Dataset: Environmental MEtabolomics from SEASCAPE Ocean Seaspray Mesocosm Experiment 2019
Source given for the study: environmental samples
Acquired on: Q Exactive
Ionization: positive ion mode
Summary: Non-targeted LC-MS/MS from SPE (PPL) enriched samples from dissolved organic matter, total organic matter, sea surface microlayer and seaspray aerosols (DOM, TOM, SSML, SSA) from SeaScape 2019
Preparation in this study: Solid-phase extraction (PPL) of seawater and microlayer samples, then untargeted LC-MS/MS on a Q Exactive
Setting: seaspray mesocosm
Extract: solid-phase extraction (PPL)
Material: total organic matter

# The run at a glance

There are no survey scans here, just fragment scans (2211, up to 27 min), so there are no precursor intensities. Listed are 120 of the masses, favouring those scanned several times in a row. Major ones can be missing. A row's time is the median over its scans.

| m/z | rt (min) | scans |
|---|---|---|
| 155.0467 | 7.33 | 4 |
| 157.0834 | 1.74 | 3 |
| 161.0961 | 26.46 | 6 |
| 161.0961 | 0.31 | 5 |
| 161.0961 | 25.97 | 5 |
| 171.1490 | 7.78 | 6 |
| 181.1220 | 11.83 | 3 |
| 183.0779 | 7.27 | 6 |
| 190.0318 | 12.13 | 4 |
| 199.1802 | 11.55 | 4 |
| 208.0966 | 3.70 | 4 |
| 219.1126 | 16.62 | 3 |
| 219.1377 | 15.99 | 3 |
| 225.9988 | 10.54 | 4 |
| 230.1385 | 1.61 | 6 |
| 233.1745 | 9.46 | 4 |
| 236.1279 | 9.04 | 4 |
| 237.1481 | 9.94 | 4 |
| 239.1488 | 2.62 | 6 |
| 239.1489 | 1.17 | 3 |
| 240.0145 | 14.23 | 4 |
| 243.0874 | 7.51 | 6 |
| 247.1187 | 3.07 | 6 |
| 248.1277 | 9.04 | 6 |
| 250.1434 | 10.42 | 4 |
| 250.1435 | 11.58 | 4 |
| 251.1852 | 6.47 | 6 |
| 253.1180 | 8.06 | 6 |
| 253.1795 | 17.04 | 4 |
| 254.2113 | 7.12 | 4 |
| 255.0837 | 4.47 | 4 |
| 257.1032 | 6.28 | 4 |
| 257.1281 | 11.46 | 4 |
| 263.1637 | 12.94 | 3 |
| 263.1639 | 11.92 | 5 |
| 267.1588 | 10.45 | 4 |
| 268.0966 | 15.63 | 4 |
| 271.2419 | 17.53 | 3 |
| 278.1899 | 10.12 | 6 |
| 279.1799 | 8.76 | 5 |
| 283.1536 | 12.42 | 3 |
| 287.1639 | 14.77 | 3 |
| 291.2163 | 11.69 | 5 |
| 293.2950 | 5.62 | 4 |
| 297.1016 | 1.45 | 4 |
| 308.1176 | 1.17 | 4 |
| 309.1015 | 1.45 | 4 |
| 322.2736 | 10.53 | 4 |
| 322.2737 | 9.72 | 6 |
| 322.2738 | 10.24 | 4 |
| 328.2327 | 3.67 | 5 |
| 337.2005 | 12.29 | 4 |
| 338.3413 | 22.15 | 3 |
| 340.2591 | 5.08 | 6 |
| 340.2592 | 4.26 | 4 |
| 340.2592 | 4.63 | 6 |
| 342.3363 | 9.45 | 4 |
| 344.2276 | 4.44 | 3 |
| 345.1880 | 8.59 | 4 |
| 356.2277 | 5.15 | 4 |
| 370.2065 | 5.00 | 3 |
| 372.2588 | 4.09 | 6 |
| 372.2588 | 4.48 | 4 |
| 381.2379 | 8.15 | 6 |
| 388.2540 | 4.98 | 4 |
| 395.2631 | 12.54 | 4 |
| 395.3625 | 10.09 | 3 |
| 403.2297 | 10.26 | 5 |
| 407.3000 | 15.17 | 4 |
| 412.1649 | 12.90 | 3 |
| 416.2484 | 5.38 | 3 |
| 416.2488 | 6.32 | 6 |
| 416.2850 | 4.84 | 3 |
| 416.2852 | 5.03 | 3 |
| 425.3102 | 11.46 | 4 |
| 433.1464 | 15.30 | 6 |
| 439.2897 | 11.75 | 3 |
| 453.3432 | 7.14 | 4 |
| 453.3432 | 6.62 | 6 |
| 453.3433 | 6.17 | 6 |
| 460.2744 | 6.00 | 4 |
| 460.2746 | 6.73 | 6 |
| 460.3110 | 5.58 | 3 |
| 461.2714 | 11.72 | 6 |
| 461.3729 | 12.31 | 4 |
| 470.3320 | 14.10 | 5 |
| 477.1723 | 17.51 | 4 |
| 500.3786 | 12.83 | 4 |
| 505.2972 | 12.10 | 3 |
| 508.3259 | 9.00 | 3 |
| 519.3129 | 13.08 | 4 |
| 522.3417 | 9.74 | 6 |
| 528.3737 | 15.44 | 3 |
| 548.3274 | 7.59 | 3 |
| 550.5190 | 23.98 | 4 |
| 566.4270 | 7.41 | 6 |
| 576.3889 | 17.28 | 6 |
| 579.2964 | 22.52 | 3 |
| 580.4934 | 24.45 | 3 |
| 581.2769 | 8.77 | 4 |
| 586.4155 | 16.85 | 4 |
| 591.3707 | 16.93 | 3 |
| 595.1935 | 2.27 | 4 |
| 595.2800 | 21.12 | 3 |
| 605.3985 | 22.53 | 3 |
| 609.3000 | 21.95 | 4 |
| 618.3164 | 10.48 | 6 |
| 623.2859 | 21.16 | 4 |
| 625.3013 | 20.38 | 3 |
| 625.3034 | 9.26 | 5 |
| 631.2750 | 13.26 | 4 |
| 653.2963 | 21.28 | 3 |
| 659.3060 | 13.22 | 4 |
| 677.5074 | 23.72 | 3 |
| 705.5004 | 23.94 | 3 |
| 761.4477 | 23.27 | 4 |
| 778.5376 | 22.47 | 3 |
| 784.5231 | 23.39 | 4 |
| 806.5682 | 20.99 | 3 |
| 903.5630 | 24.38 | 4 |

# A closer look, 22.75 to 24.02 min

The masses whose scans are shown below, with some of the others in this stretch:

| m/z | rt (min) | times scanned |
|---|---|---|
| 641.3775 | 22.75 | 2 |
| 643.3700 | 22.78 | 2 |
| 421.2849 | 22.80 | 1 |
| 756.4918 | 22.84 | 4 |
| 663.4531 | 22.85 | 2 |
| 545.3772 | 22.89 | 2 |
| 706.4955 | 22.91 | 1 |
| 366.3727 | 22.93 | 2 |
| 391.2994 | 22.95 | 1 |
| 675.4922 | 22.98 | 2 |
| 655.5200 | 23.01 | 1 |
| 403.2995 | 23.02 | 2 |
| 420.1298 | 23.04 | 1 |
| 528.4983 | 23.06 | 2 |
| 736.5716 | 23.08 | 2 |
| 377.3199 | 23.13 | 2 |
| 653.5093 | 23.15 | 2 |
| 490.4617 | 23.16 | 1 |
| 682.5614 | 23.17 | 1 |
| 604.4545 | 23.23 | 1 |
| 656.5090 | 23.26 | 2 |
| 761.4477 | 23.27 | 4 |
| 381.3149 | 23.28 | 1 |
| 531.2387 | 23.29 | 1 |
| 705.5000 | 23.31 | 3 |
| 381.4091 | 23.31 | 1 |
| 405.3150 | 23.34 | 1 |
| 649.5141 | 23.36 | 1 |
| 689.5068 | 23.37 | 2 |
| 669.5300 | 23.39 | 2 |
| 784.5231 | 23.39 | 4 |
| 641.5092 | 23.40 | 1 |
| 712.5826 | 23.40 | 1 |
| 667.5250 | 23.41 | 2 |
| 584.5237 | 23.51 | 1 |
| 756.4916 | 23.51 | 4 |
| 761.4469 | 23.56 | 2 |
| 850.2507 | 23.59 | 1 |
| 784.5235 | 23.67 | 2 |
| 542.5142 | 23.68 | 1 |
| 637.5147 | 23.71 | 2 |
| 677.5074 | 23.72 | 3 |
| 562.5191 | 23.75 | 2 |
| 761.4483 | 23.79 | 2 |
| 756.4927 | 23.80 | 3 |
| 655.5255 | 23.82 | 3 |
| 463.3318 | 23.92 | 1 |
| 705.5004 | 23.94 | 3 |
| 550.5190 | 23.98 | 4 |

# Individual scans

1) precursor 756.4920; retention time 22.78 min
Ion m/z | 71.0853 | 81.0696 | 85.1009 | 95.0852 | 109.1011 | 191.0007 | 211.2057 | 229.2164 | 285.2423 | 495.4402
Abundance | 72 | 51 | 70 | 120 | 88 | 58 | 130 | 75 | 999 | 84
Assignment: Probably SQDG 28:0, C37H70O12S, as [M+NH4]+. Estimated probability 0.88.

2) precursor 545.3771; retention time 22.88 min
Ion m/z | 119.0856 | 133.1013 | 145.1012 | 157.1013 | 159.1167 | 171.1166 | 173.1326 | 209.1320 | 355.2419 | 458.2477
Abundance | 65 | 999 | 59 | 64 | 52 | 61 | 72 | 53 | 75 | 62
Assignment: Ion C40H49O+, likely [M+H]+ of C40H48O; structure open. Estimated probability 0.74. Likely class: Prenol lipids.

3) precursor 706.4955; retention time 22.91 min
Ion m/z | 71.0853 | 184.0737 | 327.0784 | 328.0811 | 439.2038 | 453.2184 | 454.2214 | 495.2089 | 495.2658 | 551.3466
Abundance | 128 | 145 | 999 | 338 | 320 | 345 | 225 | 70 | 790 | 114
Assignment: Small ions: 71.0853 C5H11+. Formula: undetermined. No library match.

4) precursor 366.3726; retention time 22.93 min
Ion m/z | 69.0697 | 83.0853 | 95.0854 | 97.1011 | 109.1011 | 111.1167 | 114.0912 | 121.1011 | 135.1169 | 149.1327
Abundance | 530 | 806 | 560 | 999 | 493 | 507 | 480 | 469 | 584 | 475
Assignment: A weak lead: FA 24:1 amide, C24H47NO, [M+H]+. Estimated probability 0.54.

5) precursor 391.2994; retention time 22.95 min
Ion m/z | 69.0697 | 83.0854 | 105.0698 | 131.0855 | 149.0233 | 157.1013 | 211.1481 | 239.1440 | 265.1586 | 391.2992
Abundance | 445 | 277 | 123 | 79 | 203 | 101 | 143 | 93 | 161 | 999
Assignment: Small ions: 157.1013 C12H13+, 131.0855 C10H11+, 105.0698 C8H9+, 83.0854 C6H11+, 69.0697 C5H9+. Formula: undetermined. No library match.

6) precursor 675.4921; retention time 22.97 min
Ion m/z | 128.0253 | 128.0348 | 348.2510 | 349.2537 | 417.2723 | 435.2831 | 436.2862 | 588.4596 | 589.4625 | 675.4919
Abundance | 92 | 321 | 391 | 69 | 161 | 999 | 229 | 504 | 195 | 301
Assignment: Tentatively CC(C)CCCCCCCC=CCCC(=O)OC(CCCCCCCCCCCC(C)C)CC(=O)NCC(=O)NC(CO)C(=O)O or a related isomer (C37H68N2O7, [M+Na]+). Estimated probability 0.52. Likely class: Carboxylic acids and derivatives.
Ranked candidates for C37H68N2O7 [M+Na]+:
  CC(C)CCCCCCCC=CCCC(=O)OC(CCCCCCCCCCCC(C)C)CC(=O)NCC(=O)NC(CO)C(=O)O: 0.41
  CCCCCC=CCCCCCCCC(=O)OC(CCCCCCCC)CCCCCCCC(=O)NCC(=O)NC(CO)C(=O)O: 0.10
  CCCCCC=CCCCCCCCC(=O)OC(CCCCCCC)CCCCCCCCC(=O)NCC(=O)NC(CO)C(=O)O (in silico): 0.04
  not listed: 0.45

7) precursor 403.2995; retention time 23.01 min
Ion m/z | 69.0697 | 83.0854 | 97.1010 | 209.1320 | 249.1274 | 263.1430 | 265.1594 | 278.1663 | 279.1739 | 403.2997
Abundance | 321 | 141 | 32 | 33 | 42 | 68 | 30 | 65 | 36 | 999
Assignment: Small ions: 97.1010 C7H13+, 83.0854 C6H11+, 69.0697 C5H9+. Ranked ion formulas (unconfirmed): C29H39O+, score 0.87. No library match.

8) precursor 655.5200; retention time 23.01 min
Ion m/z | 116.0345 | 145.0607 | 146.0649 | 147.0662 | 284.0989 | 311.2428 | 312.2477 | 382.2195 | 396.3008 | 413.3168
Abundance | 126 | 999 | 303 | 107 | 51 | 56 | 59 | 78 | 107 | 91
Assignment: Small ions: 145.0607 C5H9N2O3+, 116.0345 C4H6NO3+. Formula: undetermined. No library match.

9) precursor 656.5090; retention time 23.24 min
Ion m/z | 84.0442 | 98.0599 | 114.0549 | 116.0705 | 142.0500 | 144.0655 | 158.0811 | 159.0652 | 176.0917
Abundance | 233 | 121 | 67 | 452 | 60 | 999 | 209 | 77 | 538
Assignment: Small ions: 158.0811 C7H12NO3+, 144.0655 C6H10NO3+, 116.0705 C5H10NO2+, 98.0599 C5H8NO+, 84.0442 C4H6NO+. Often a marker: 84.0442 (glutamate or glutamine fragment); isomers are possible. Ranked ion formulas (unconfirmed): C37H70NO8+, score 0.87. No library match.

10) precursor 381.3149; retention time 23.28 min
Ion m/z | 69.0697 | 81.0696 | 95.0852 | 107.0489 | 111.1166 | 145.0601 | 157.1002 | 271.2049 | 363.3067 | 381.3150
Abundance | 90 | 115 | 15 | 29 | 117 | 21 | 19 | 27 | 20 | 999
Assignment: Ion formula C27H41O+; adduct and structure open. Estimated probability 1.00. Likely class: Steroids and steroid derivatives.

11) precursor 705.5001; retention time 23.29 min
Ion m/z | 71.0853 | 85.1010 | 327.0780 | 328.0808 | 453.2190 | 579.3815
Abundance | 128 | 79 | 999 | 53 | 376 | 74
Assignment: Ion formula probably C45H70O4P+. Estimated probability 0.67. Likely class: Organic phosphoric acids and derivatives.
Ranked candidates for C45H69O4P [M+H]+:
  tris(2-nonylphenyl) phosphate, CCCCCCCCCc1ccccc1OP(=O)(Oc1ccccc1CCCCCCCCC)Oc1ccccc1CCCCCCCCC: 0.09
  tris[2-(7-methyloctyl)phenyl] phosphate, CC(C)CCCCCCc1ccccc1OP(=O)(Oc1ccccc1CCCCCCC(C)C)Oc1ccccc1CCCCCCC(C)C: 0.07
  tris(4-nonylphenyl) phosphate, CCCCCCCCCc1ccc(OP(=O)(Oc2ccc(CCCCCCCCC)cc2)Oc2ccc(CCCCCCCCC)cc2)cc1: 0.07
  CCCCCCC(C)(C)c1ccc(OP(=O)(Oc2ccc(C(C)(C)CCCCCC)cc2)Oc2ccc(C(C)(C)CCCCCC)cc2)cc1 (in silico): 0.04
  not listed: 0.73

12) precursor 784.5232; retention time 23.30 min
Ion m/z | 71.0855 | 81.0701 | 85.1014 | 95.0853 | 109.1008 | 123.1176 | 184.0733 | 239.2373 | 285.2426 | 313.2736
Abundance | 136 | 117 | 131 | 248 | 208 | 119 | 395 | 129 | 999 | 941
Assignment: Small ions: 109.1008 C8H13+, 95.0853 C7H11+, 85.1014 C6H13+, 81.0701 C6H9+, 71.0855 C5H11+. Formula: undetermined. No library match.

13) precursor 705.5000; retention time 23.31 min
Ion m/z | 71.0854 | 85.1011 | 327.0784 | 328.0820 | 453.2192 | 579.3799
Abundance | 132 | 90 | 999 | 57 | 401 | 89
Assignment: Ion formula probably C45H70O4P+. Estimated probability 0.67. Likely class: Organic phosphoric acids and derivatives.
Ranked candidates for C45H69O4P [M+H]+:
  tris(2-nonylphenyl) phosphate, CCCCCCCCCc1ccccc1OP(=O)(Oc1ccccc1CCCCCCCCC)Oc1ccccc1CCCCCCCCC: 0.09
  tris[2-(7-methyloctyl)phenyl] phosphate, CC(C)CCCCCCc1ccccc1OP(=O)(Oc1ccccc1CCCCCCC(C)C)Oc1ccccc1CCCCCCC(C)C: 0.07
  tris(4-nonylphenyl) phosphate, CCCCCCCCCc1ccc(OP(=O)(Oc2ccc(CCCCCCCCC)cc2)Oc2ccc(CCCCCCCCC)cc2)cc1: 0.07
  CCCCCCC(C)(C)c1ccc(OP(=O)(Oc2ccc(C(C)(C)CCCCCC)cc2)Oc2ccc(C(C)(C)CCCCCC)cc2)cc1 (in silico): 0.04
  not listed: 0.73

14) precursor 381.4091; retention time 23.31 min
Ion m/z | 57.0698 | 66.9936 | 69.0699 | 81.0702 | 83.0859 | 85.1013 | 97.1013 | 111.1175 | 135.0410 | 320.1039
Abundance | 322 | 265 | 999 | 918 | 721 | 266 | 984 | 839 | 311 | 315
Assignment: Ion formula C26H53O+; adduct and structure open. Estimated probability 0.99.

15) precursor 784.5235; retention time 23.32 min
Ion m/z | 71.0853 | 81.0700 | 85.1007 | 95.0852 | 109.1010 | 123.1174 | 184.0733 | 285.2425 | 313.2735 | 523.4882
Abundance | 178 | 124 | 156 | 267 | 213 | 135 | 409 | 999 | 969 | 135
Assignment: Small ions: 109.1010 C8H13+, 95.0852 C7H11+, 85.1007 C6H13+, 81.0700 C6H9+, 71.0853 C5H11+. Formula: undetermined. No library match.

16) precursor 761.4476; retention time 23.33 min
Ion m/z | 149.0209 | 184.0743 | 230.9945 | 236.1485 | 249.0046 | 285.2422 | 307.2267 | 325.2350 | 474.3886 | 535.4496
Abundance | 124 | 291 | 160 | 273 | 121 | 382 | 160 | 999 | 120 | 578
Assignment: Ion C37H70NaO12S+, likely [M+Na]+ of C37H70O12S; structure open. Estimated probability 0.85. Likely class: Glycerolipids. This scan alone may not settle the call.

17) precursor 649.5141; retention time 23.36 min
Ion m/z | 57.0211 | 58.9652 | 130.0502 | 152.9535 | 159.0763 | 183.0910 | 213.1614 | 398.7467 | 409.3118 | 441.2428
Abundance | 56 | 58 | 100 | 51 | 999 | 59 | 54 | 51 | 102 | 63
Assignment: Ion formula C38H69N2O6+; adduct and structure open. Another ion of the same compound would help confirm this. Estimated probability 0.90.

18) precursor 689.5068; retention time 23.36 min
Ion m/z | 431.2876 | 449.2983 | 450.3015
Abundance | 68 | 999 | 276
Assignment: Ion C38H70N2NaO7+, likely [M+Na]+ of C38H70N2O7; structure open. Estimated probability 0.96. Likely class: Carboxylic acids and derivatives.

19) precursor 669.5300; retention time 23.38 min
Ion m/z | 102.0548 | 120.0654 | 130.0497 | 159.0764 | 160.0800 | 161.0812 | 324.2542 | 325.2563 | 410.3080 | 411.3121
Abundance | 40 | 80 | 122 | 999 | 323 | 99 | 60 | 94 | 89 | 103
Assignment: Small ions: 159.0764 C6H11N2O3+, 130.0497 C5H8NO3+, 120.0654 C4H10NO3+. Formula: undetermined. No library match.

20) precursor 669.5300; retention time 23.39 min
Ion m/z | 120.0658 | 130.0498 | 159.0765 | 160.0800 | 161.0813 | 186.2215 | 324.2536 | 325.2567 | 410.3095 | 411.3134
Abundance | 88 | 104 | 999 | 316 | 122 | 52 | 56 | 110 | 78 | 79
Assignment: Small ions: 159.0765 C6H11N2O3+, 130.0498 C5H8NO3+, 120.0658 C4H10NO3+. Formula: undetermined. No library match.

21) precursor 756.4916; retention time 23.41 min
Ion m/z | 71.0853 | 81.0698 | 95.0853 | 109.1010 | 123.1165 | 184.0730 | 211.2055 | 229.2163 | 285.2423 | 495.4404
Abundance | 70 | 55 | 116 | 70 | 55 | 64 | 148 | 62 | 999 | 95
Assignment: Probably SQDG 28:0, C37H70O12S, as [M+NH4]+. Estimated probability 0.88.

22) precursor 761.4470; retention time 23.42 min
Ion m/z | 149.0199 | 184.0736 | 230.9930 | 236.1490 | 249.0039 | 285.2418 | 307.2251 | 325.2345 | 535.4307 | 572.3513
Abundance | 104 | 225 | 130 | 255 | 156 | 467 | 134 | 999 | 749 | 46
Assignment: A weak lead: SQDG 28:0, C37H70O12S, [M+Na]+. Estimated probability 0.52.

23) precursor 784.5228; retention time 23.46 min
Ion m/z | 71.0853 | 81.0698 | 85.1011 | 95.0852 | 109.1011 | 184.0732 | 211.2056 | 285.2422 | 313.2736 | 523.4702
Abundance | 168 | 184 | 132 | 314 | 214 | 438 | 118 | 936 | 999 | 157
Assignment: SQDG 14:0_16:0, C39H74O12S, [M+NH4]+; sulfoquinovosyldiacylglycerol by its class-specific fragments.

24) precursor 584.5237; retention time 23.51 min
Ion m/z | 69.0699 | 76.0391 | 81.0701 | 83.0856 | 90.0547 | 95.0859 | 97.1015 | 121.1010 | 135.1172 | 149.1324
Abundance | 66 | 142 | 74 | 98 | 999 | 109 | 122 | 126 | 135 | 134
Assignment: Ion formula probably C35H70NO5+. Estimated probability 0.58.

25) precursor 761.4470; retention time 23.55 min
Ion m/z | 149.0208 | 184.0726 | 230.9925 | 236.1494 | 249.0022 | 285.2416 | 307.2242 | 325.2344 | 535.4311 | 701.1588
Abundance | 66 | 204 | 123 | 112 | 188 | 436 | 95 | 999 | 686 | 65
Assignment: A weak lead: SQDG 28:0, C37H70O12S, [M+Na]+. Estimated probability 0.52.

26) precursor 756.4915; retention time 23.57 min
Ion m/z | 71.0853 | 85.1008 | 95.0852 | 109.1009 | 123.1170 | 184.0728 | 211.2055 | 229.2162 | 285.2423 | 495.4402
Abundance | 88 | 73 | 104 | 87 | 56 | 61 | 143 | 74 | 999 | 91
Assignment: Probably SQDG 28:0, C37H70O12S, as [M+NH4]+. Estimated probability 0.88.

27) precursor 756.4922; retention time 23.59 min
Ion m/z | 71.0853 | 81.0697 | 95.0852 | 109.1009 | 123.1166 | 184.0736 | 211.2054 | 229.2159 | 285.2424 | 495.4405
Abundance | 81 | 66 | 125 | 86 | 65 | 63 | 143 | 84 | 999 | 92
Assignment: Probably SQDG 28:0, C37H70O12S, as [M+NH4]+. Estimated probability 0.88.

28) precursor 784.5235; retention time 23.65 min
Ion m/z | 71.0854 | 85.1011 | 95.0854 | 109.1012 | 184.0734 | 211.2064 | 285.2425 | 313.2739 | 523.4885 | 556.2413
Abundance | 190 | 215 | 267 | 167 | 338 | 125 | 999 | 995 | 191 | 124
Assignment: Small ions: 109.1012 C8H13+, 95.0854 C7H11+, 85.1011 C6H13+, 71.0854 C5H11+. Formula: undetermined. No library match.

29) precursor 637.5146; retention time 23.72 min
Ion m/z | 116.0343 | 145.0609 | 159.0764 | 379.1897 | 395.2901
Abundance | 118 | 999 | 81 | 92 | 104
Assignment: Ion formula probably C37H69N2O6+. Another ion of the same compound would help confirm this. Estimated probability 0.57.

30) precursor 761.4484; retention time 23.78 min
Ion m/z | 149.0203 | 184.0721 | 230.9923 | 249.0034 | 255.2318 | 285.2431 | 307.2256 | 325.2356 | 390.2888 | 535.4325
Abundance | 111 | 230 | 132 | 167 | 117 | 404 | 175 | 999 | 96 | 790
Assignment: A weak lead: SQDG 28:0, C37H70O12S, [M+Na]+. Estimated probability 0.51.

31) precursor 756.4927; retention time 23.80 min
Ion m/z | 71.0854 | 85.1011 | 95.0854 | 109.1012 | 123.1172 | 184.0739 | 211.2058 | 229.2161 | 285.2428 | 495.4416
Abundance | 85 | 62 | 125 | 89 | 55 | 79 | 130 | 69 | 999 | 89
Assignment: Probably SQDG 28:0, C37H70O12S, as [M+NH4]+. Estimated probability 0.87.

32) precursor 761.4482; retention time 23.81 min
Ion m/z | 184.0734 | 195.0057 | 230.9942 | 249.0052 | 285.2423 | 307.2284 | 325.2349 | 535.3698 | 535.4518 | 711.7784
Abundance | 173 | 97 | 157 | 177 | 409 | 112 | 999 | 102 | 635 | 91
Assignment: Ion C37H70NaO12S+, likely [M+Na]+ of C37H70O12S; structure open. Estimated probability 0.87. Likely class: Glycerolipids. This scan alone may not settle the call.

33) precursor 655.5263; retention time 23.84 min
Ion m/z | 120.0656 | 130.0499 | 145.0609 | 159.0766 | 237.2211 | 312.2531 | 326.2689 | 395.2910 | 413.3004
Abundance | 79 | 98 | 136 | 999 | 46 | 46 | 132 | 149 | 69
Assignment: Ion C37H71N2O7+, likely [M+H]+ of C37H70N2O7; structure open. Estimated probability 0.92. Likely class: Carboxylic acids and derivatives.

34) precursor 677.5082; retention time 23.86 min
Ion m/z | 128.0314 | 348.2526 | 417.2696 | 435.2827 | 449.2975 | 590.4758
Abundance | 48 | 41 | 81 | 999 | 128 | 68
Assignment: Tentatively CC(C)CCCCCCCCCCCC(=O)OC(CCCCCCCCCCCC(C)C)CC(=O)NCC(=O)NC(CO)C(=O)O or a related isomer (C37H70N2O7, [M+Na]+). Estimated probability 0.50.
Ranked candidates for C37H70N2O7 [M+Na]+:
  CC(C)CCCCCCCCCCCC(=O)OC(CCCCCCCCCCCC(C)C)CC(=O)NCC(=O)NC(CO)C(=O)O: 0.35
  NAGlySer 15:0/17:0, CCCCCCCCCCCCCCC(=O)OC(CCCCCCCC)CCCCCCCC(=O)NCC(=O)NC(CO)C(=O)O: 0.06
  not listed: 0.59

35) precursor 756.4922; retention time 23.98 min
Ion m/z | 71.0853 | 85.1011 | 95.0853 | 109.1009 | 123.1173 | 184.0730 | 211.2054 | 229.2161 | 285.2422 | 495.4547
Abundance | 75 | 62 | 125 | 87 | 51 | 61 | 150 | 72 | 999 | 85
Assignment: Probably SQDG 28:0, C37H70O12S, as [M+NH4]+. Estimated probability 0.75.

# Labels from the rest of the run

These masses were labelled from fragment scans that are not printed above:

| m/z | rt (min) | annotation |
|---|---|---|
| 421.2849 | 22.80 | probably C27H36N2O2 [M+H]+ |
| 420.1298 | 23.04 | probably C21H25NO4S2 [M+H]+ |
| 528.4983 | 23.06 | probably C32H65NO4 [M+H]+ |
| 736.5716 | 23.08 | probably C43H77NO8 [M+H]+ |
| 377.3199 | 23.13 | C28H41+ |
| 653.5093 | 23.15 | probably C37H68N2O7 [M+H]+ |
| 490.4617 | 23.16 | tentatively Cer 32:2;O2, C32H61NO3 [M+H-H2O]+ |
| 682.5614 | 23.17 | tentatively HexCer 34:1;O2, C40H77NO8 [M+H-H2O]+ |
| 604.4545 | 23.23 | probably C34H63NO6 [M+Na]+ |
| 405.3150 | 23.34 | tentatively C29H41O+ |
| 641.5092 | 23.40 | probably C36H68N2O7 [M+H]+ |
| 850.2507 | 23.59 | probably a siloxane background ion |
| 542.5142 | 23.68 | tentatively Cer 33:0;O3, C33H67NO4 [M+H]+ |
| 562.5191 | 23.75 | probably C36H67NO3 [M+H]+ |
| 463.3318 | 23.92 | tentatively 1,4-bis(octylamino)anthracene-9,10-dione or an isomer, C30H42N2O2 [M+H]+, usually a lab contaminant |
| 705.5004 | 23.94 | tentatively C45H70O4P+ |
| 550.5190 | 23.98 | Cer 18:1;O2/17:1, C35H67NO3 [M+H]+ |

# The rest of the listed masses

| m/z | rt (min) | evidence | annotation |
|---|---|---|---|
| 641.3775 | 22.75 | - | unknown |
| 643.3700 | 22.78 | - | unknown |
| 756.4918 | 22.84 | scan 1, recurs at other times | likely SQDG 28:0, C37H70O12S [M+NH4]+ (perhaps background, or a peak's tail) |
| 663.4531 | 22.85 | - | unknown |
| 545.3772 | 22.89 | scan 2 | probably C40H48O [M+H]+ |
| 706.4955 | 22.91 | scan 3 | unknown |
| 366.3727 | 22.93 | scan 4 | tentatively FA 24:1 amide, C24H47NO [M+H]+, usually a lab contaminant |
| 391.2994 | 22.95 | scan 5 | unknown |
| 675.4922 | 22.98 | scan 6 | tentatively CC(C)CCCCCCCC=CCCC(=O)OC(CCCCCCCCCCCC(C)C)CC(=O)NCC(=O)NC(CO)C(=O)O or an isomer, C37H68N2O7 [M+Na]+ |
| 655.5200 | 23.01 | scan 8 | unknown |
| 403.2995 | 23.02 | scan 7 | unknown |
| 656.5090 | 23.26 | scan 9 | unknown |
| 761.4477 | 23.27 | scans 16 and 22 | tentatively SQDG 28:0, C37H70O12S [M+Na]+ |
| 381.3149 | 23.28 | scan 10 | C27H41O+ |
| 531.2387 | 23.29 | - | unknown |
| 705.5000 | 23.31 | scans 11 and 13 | tentatively C45H70O4P+ |
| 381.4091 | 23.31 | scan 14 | C26H53O+ |
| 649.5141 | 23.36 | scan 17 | probably C38H69N2O6+ |
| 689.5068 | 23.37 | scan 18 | probably C38H70N2O7 [M+Na]+ |
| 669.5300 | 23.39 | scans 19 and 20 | unknown |
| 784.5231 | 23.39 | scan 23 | SQDG 14:0_16:0, C39H74O12S [M+NH4]+ |
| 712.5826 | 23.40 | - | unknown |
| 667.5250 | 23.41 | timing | probably [M+H]+ of the molecule that gives 689.5068 (C38H70N2O7) |
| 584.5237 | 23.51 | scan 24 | tentatively C35H70NO5+ |
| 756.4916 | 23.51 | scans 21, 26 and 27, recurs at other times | likely SQDG 28:0, C37H70O12S [M+NH4]+ (perhaps background, or a peak's tail) |
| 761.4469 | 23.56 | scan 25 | tentatively SQDG 28:0, C37H70O12S [M+Na]+ |
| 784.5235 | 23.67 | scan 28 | unknown |
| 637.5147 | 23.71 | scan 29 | tentatively C37H69N2O6+ |
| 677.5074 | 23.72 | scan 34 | tentatively CC(C)CCCCCCCCCCCC(=O)OC(CCCCCCCCCCCC(C)C)CC(=O)NCC(=O)NC(CO)C(=O)O or an isomer, C37H70N2O7 [M+Na]+ |
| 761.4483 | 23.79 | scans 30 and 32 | tentatively SQDG 28:0, C37H70O12S [M+Na]+ |
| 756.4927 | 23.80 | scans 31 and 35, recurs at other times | likely SQDG 28:0, C37H70O12S [M+NH4]+ (perhaps background, or a peak's tail) |
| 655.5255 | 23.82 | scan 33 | probably C37H70N2O7 [M+H]+ |

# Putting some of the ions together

- At 23.37 min, 2 masses probably come from one molecule, C38H70N2O7: 689.5068 [M+Na]+ and 667.5250 [M+H]+.